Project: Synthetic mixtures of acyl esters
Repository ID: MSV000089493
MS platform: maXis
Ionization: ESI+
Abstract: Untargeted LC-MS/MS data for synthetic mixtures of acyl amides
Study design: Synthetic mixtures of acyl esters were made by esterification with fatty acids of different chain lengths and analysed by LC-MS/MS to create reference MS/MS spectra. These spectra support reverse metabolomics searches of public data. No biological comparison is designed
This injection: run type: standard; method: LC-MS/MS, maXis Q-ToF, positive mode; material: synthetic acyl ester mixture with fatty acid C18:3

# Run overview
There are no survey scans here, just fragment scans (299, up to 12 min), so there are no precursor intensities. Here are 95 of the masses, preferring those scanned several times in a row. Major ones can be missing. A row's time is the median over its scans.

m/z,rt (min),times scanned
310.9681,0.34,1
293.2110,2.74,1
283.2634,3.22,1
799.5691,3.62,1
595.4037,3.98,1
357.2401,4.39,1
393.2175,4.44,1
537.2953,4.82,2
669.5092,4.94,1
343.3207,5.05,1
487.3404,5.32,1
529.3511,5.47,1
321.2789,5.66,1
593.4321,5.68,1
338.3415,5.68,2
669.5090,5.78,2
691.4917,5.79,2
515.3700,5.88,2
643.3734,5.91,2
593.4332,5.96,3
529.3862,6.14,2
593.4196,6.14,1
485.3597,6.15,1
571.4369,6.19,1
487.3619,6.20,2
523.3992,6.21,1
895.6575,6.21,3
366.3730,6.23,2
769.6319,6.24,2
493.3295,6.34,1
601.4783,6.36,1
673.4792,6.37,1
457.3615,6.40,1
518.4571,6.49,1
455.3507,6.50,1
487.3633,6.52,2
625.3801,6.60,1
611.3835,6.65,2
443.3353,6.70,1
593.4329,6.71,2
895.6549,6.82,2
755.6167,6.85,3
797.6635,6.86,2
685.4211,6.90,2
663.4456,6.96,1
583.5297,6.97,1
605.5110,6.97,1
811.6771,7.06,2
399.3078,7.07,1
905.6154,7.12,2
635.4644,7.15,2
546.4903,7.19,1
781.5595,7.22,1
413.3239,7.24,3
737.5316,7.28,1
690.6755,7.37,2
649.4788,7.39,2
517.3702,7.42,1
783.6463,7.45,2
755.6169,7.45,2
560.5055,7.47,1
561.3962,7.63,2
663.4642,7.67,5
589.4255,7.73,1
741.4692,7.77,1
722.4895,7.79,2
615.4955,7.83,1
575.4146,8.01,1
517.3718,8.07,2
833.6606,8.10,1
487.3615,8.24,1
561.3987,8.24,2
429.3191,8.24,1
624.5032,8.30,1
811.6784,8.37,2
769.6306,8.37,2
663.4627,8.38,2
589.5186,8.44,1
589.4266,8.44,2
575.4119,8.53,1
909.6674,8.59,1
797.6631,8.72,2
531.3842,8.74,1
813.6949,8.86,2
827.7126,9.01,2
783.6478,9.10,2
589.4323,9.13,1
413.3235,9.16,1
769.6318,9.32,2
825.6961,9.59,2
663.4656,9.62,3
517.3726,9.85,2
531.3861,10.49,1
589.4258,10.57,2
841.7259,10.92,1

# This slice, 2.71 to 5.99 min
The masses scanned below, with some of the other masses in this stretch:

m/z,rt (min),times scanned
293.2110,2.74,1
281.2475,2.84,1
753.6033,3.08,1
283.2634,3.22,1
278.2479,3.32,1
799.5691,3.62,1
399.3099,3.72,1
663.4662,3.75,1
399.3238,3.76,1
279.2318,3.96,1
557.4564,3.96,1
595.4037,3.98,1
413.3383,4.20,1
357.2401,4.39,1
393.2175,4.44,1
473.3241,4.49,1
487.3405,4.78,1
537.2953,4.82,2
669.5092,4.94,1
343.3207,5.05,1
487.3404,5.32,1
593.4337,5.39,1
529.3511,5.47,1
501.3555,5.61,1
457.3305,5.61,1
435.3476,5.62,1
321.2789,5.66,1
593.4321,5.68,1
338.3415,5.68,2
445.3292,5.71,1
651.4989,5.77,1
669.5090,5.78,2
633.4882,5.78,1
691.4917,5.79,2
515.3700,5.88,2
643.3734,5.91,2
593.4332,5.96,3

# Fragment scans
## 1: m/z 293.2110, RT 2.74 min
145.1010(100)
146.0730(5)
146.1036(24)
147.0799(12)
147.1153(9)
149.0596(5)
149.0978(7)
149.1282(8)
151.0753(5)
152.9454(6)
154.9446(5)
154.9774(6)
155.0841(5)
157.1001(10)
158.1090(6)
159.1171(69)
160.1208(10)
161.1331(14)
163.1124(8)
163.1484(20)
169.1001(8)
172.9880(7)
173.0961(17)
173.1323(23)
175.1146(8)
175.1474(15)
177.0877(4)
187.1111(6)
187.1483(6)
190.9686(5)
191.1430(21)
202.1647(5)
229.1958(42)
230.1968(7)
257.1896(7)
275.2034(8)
Composition C18H29O3+; not identified further.
Peak assignments:
  145.1010 C11H13+ loss of C7H16O3
  147.0799 C10H11O+ loss of C8H18O2
  149.0596 C9H9O2+ loss of C9H20O
  151.0753 C9H11O2+ loss of C9H18O
  157.1001 C12H13+
  159.1171 C12H15+ loss of C6H14O3
  161.1331 C12H17+ loss of C6H12O3
  163.1124 C11H15O+ loss of C7H14O2
  163.1484 C12H19+ loss of C6H10O3
  173.1323 C13H17+ loss of C5H12O3
  175.1474 C13H19+ loss of C5H10O3
  187.1483 C14H19+ loss of C4H10O3
  191.1430 C13H19O+ loss of C5H10O2
  257.1896 C18H25O+ loss of 2 H2O

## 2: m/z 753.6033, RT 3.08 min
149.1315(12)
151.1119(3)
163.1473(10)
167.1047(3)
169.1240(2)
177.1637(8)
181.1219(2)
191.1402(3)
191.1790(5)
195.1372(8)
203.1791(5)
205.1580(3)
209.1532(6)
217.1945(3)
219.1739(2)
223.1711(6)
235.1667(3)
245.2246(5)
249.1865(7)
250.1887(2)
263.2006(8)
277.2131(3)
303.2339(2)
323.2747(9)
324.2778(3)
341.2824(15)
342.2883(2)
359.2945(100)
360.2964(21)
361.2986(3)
Composition C48H81O6+; not identified further. Class: Steroids and steroid derivatives.
Peak assignments:
  149.1315 C11H17+
  163.1473 C12H19+
  177.1637 C13H21+
  191.1790 C14H23+
  195.1372 C12H19O2+
  203.1791 C15H23+
  209.1532 C13H21O2+
  263.2006 C17H27O2+
  341.2824 C24H37O+
  359.2945 C24H39O2+

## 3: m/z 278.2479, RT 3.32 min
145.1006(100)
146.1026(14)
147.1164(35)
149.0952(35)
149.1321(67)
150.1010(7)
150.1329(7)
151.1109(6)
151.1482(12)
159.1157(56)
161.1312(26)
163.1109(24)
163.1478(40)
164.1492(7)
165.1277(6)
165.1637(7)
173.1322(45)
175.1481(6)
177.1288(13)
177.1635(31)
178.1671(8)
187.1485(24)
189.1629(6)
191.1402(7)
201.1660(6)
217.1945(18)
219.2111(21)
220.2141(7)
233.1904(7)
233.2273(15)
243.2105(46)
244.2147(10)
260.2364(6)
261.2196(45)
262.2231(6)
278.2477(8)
Composition C18H32NO+; not identified further.
Peak assignments:
  145.1006 C11H13+
  147.1164 C11H15+ loss of C7H17NO
  149.0952 C10H13O+ loss of C8H19N
  149.1321 C11H17+ loss of C7H15NO
  151.1109 C10H15O+ loss of C8H17N
  151.1482 C11H19+ loss of C7H13NO
  161.1312 C12H17+ loss of C6H15NO
  163.1109 C11H15O+ loss of C7H17N
  163.1478 C12H19+ loss of C6H13NO
  165.1277 C11H17O+ loss of C7H15N
  165.1637 C12H21+ loss of C6H11NO
  175.1481 C13H19+ loss of C5H13NO
  177.1635 C13H21+ loss of C5H11NO
  189.1629 C14H21+ loss of C4H11NO
  217.1945 C16H25+ loss of C2H7NO
  219.2111 C16H27+ loss of C2H5NO
  233.1904 C16H25O+ loss of C2H7N
  243.2105 C18H27+ loss of H2O + NH3
  260.2364 C18H30N+ loss of H2O
  261.2196 C18H29O+ loss of NH3
  278.2477 precursor

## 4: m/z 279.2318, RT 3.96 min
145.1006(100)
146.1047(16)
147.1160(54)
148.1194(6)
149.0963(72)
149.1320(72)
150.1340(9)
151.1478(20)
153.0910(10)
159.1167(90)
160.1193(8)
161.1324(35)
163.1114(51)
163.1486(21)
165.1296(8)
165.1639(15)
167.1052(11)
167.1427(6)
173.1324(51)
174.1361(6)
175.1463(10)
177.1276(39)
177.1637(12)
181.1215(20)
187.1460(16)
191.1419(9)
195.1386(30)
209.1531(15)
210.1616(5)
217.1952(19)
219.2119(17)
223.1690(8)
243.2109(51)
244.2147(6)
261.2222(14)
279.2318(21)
Tentatively the lipid FA 18:3 (C18H30O2, [M+H]+).
Peak assignments:
  145.1006 C11H13+
  147.1160 C11H15+ loss of C7H16O2
  149.0963 C10H13O+ loss of C8H18O
  149.1320 C11H17+ loss of C7H14O2
  151.1478 C11H19+ loss of C7H12O2
  153.0910 C9H13O2+ loss of C9H18
  161.1324 C12H17+ loss of C6H14O2
  163.1114 C11H15O+ loss of C7H16O
  163.1486 C12H19+ loss of C6H12O2
  165.1639 C12H21+ loss of C6H10O2
  167.1427 C11H19O+ loss of C7H12O
  177.1276 C12H17O+ loss of C6H14O
  177.1637 C13H21+ loss of C5H10O2
  181.1215 C11H17O2+ loss of C7H14
  191.1419 C13H19O+ loss of C5H12O
  195.1386 C12H19O2+ loss of C6H12
  209.1531 C13H21O2+ loss of C5H10
  217.1952 C16H25+ loss of C2H6O2
  223.1690 C14H23O2+ loss of C4H8
  243.2109 C18H27+ loss of 2 H2O
  279.2318 precursor

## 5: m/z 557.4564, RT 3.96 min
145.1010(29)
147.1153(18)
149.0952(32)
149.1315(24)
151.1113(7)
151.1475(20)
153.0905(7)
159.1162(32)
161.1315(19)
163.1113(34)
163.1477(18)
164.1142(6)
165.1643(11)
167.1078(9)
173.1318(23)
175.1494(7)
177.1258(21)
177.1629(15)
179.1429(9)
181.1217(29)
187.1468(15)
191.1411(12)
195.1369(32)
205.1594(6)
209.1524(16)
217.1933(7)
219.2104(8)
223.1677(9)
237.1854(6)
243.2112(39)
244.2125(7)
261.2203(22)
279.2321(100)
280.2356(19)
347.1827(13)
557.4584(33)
Comes out with scan 4, and the two masses fit one molecule, C18H30O2, as [M+H]+ there and [2M+H]+ here. So this ion is probably C36H61O4+.
Peak assignments:
  145.1010 C11H13+
  149.0952 C10H13O+
  149.1315 C11H17+
  151.1113 C10H15O+
  151.1475 C11H19+
  159.1162 C12H15+
  161.1315 C12H17+
  163.1113 C11H15O+
  163.1477 C12H19+
  165.1643 C12H21+
  173.1318 C13H17+
  177.1629 C13H21+
  179.1429 C12H19O+
  181.1217 C11H17O2+
  187.1468 C14H19+
  195.1369 C12H19O2+
  209.1524 C13H21O2+
  219.2104 C16H27+
  243.2112 C18H27+
  261.2203 C18H29O+
  279.2321 C18H31O2+
  557.4584 precursor

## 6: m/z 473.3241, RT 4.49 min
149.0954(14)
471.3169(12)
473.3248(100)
Tentative composition C27H46NaO5+.
Peak assignments:
  149.0954 C10H13O+
  473.3248 precursor

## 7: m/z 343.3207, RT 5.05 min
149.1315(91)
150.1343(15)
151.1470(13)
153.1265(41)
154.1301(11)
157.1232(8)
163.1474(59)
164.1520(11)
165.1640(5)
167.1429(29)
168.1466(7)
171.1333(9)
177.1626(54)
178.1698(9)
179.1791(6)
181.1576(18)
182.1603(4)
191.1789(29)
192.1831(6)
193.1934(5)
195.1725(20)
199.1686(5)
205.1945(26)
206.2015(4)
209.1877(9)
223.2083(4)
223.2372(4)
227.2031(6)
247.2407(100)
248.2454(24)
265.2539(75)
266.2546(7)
Likely formula C21H42O3 ([M+H]+, ion C21H43O3+). Class: Fatty Acyls.
Peak assignments:
  149.1315 C11H17+
  151.1470 C11H19+
  153.1265 C10H17O+
  163.1474 C12H19+
  165.1640 C12H21+
  167.1429 C11H19O+
  177.1626 C13H21+
  179.1791 C13H23+
  181.1576 C12H21O+
  199.1686 C12H23O2+ loss of C9H20O
  247.2407 C18H31+

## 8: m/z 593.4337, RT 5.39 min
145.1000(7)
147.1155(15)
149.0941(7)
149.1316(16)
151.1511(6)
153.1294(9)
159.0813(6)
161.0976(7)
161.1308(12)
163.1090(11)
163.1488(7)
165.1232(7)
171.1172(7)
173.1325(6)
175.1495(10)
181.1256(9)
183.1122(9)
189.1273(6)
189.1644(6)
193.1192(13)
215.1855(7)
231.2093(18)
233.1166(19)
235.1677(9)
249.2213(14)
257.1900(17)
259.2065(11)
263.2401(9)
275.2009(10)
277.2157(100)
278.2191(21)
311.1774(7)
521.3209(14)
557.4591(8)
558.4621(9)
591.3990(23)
Fragments with one fitting formula: 173.1325 C13H17+, 171.1172 C13H15+, 165.1232 C6H17N2O3+, 149.1316 C11H17+. No formula scored well. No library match.

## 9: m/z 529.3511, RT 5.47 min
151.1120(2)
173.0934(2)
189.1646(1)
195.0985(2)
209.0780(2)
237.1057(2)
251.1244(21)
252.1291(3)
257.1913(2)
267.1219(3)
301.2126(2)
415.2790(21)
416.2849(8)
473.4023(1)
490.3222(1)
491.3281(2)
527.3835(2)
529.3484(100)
Tentative composition C30H50NaO6+.

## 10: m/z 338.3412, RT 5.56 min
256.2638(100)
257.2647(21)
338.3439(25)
Likely N-cyclohexylhexadecanamide, CCCCCCCCCCCCCCCC(=O)NC1CCCCC1 or a close isomer (C22H43NO, [M+H]+).
Peak assignments:
  256.2638 C16H34NO+ loss of C6H10
  338.3439 precursor

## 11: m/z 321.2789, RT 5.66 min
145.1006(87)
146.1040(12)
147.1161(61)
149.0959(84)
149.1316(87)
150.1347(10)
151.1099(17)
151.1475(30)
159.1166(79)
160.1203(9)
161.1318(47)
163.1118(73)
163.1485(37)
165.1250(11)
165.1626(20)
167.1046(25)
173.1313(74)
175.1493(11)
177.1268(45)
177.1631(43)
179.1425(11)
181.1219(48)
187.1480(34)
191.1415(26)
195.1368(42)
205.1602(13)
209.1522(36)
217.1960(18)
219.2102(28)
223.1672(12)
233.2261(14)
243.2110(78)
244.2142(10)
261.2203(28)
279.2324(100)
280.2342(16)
Tentatively the lipid FA 18:3 ester of isopropanol (C21H36O2, [M+H]+).
Peak assignments:
  145.1006 C11H13+
  147.1161 C11H15+ loss of C10H22O2
  149.0959 C10H13O+ loss of C11H24O
  149.1316 C11H17+ loss of C10H20O2
  151.1475 C11H19+ loss of C10H18O2
  159.1166 C12H15+
  161.1318 C12H17+ loss of C9H20O2
  163.1118 C11H15O+ loss of C10H22O
  163.1485 C12H19+ loss of C9H18O2
  165.1626 C12H21+ loss of C9H16O2
  173.1313 C13H17+
  177.1268 C12H17O+ loss of C9H20O
  177.1631 C13H21+ loss of C8H16O2
  179.1425 C12H19O+ loss of C9H18O
  181.1219 C11H17O2+ loss of C10H20
  195.1368 C12H19O2+ loss of C9H18
  209.1522 C13H21O2+ loss of C8H16
  219.2102 C16H27+ loss of C5H10O2
  233.2261 C17H29+ loss of C4H8O2
  243.2110 C18H27+
  261.2203 C18H29O+ loss of C3H8O
  279.2324 C18H31O2+ loss of C3H6

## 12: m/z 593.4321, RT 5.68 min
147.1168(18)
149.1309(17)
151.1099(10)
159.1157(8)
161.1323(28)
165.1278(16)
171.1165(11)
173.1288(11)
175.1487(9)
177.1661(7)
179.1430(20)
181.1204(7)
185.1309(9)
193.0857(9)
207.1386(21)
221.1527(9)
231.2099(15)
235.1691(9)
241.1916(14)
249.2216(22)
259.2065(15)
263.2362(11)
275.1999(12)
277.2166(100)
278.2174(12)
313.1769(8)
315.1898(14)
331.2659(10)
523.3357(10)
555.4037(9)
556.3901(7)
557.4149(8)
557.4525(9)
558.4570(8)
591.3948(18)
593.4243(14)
Fragments with one fitting formula: 171.1165 C13H15+, 165.1278 C11H17O+, 161.1323 C12H17+, 147.1168 C11H15+. No formula scored well. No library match.

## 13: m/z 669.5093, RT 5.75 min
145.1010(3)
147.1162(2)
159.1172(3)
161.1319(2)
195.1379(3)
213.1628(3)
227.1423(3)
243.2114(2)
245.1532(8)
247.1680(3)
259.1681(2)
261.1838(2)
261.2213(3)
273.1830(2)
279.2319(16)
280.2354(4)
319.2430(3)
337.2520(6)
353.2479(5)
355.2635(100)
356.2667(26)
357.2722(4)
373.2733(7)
Likely formula C42H68O6 ([M+H]+, ion C42H69O6+).
Ranked candidates for C42H68O6 [M+H]+:
  CCC=CCC=CCC=CCCCCCCCC(=O)OC1CCC2(C)C(C1)CC(O)C1C2CC(O)C2(C)C(C(C)CCC(=O)O)CCC12 (in silico), p=0.21
  other, p=0.79
Peak assignments:
  245.1532 C16H21O2+
  279.2319 C18H31O2+
  337.2520 C24H33O+
  353.2479 C24H33O2+
  355.2635 C24H35O2+
  373.2733 C24H37O3+

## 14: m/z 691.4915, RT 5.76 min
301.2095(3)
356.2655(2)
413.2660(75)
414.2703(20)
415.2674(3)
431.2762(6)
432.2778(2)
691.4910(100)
Elutes with scan 13, and the two masses fit one molecule, C42H68O6, as [M+H]+ there and [M+Na]+ here. That would make the ion C42H68NaO6+.
Peak assignments:
  431.2762 C24H40NaO5+
  691.4910 precursor

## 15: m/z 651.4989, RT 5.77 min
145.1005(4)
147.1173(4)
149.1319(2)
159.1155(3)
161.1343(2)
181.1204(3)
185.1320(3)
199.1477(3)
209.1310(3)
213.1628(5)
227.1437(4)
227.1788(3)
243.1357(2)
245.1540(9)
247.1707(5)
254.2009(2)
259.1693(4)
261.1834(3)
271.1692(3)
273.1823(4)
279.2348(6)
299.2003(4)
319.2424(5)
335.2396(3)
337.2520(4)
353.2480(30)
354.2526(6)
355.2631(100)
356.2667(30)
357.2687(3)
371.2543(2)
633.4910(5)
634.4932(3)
Elutes with scan 13, and the two masses fit one molecule, C42H68O6, as [M+H]+ there and [M+H-H2O]+ here. The ion is then C42H67O5+.
Peak assignments:
  145.1005 C11H13+
  213.1628 C16H21+
  245.1540 C16H21O2+
  319.2424 C24H31+
  353.2480 C24H33O2+
  355.2631 C24H35O2+

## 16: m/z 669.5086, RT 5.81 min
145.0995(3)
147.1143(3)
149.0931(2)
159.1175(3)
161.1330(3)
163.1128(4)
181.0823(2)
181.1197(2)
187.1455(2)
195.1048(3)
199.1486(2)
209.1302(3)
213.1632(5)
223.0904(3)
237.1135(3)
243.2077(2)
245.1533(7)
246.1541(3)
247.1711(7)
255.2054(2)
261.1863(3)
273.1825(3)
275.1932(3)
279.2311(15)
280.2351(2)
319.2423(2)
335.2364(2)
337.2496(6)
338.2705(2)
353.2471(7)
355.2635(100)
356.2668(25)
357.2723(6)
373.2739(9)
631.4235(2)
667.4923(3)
Likely formula C42H68O6 ([M+H]+, ion C42H69O6+). Class: Steroids and steroid derivatives.
Ranked candidates for C42H68O6 [M+H]+:
  CCC=CCC=CCC=CCCCCCCCC(=O)OC1CCC2(C)C(C1)CC(O)C1C2CC(O)C2(C)C(C(C)CCC(=O)O)CCC12 (in silico), p=0.21
  other, p=0.79
Peak assignments:
  213.1632 C16H21+
  245.1533 C16H21O2+
  279.2311 C18H31O2+
  353.2471 C24H33O2+
  355.2635 C24H35O2+
  373.2739 C24H37O3+

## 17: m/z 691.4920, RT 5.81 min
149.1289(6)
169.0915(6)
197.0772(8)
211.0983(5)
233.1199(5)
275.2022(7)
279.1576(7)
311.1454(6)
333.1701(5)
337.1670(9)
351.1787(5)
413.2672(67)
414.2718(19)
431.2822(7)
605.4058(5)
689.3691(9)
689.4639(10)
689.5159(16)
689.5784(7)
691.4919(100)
Appears at about the same time as scan 13, and together they fit one molecule, C42H68O6, as [M+H]+ there and [M+Na]+ here. That would make the ion C42H68NaO6+.

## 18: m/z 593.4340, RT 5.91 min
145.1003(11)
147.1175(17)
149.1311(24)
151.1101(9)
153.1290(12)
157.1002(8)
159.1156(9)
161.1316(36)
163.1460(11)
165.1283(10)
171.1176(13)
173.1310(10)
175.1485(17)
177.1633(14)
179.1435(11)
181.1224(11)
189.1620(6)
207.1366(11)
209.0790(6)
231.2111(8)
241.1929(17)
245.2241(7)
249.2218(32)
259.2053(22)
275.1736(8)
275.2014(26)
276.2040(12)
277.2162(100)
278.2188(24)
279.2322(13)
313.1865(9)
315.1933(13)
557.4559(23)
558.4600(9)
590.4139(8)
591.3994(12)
Neutral losses: HCl to 557.4559. Fragments with one fitting formula: 161.1316 C12H17+, 157.1002 C12H13+, 145.1003 C11H13+. No formula scored well. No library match.

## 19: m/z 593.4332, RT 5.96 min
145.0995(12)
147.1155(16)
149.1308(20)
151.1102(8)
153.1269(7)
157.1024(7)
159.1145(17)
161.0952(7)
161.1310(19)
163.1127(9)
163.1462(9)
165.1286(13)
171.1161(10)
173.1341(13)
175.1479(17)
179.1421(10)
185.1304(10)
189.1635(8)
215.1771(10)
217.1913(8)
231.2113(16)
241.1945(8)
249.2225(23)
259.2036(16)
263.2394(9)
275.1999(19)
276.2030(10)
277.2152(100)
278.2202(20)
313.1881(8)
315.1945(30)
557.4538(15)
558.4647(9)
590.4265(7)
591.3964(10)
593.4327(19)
Neutral losses: HCl to 557.4538. Fragments with one fitting formula: 171.1161 C13H15+. No formula scored well. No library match.

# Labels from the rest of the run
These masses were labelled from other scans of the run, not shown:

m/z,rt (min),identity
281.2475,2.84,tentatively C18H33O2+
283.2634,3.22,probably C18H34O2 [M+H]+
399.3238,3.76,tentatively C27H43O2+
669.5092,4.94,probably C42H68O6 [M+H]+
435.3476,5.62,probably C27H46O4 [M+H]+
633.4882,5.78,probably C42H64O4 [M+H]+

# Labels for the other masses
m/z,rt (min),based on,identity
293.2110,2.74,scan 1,C18H29O3+
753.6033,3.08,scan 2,C48H81O6+
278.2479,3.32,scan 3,C18H32NO+
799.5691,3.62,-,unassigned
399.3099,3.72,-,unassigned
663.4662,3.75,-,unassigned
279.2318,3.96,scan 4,"tentatively FA 18:3, C18H30O2 [M+H]+"
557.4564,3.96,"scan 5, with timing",probably [2M+H]+ of the molecule that gives 279.2318 (tentatively FA 18:3)
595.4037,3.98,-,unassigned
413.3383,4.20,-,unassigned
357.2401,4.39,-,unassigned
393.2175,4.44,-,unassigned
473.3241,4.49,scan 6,tentatively C27H46NaO5+
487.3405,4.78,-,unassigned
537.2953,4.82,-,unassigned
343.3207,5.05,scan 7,probably C21H42O3 [M+H]+
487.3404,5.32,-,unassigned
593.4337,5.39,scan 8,unassigned
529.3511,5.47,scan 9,tentatively C30H50NaO6+
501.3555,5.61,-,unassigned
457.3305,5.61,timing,probably [M+Na]+ of the molecule that gives 435.3476 (C27H46O4)
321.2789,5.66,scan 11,"tentatively FA 18:3 ester of isopropanol, C21H36O2 [M+H]+"
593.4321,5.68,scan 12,unassigned
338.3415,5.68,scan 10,"likely N-cyclohexylhexadecanamide or an isomer, C22H43NO [M+H]+, usually a lab contaminant"
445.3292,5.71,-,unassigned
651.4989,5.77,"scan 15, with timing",probably [M+H-H2O]+ of the molecule that gives 669.5090 (C42H68O6)
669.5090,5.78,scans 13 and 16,probably C42H68O6 [M+H]+
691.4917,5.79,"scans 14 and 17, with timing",probably [M+Na]+ of the molecule that gives 669.5090 (C42H68O6)
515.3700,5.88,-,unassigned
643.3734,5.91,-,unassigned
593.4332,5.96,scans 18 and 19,unassigned

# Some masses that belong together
- At 3.96 min, 2 masses probably come from one molecule, tentatively FA 18:3 (C18H30O2): 279.2318 [M+H]+ and 557.4564 [2M+H]+.
- At 5.62 min, 2 masses probably come from one molecule, C27H46O4: 435.3476 [M+H]+ and 457.3305 [M+Na]+.
- At 5.78 min, 3 masses probably come from one molecule, C42H68O6: 669.5090 [M+H]+, 691.4917 [M+Na]+ and 651.4989 [M+H-H2O]+.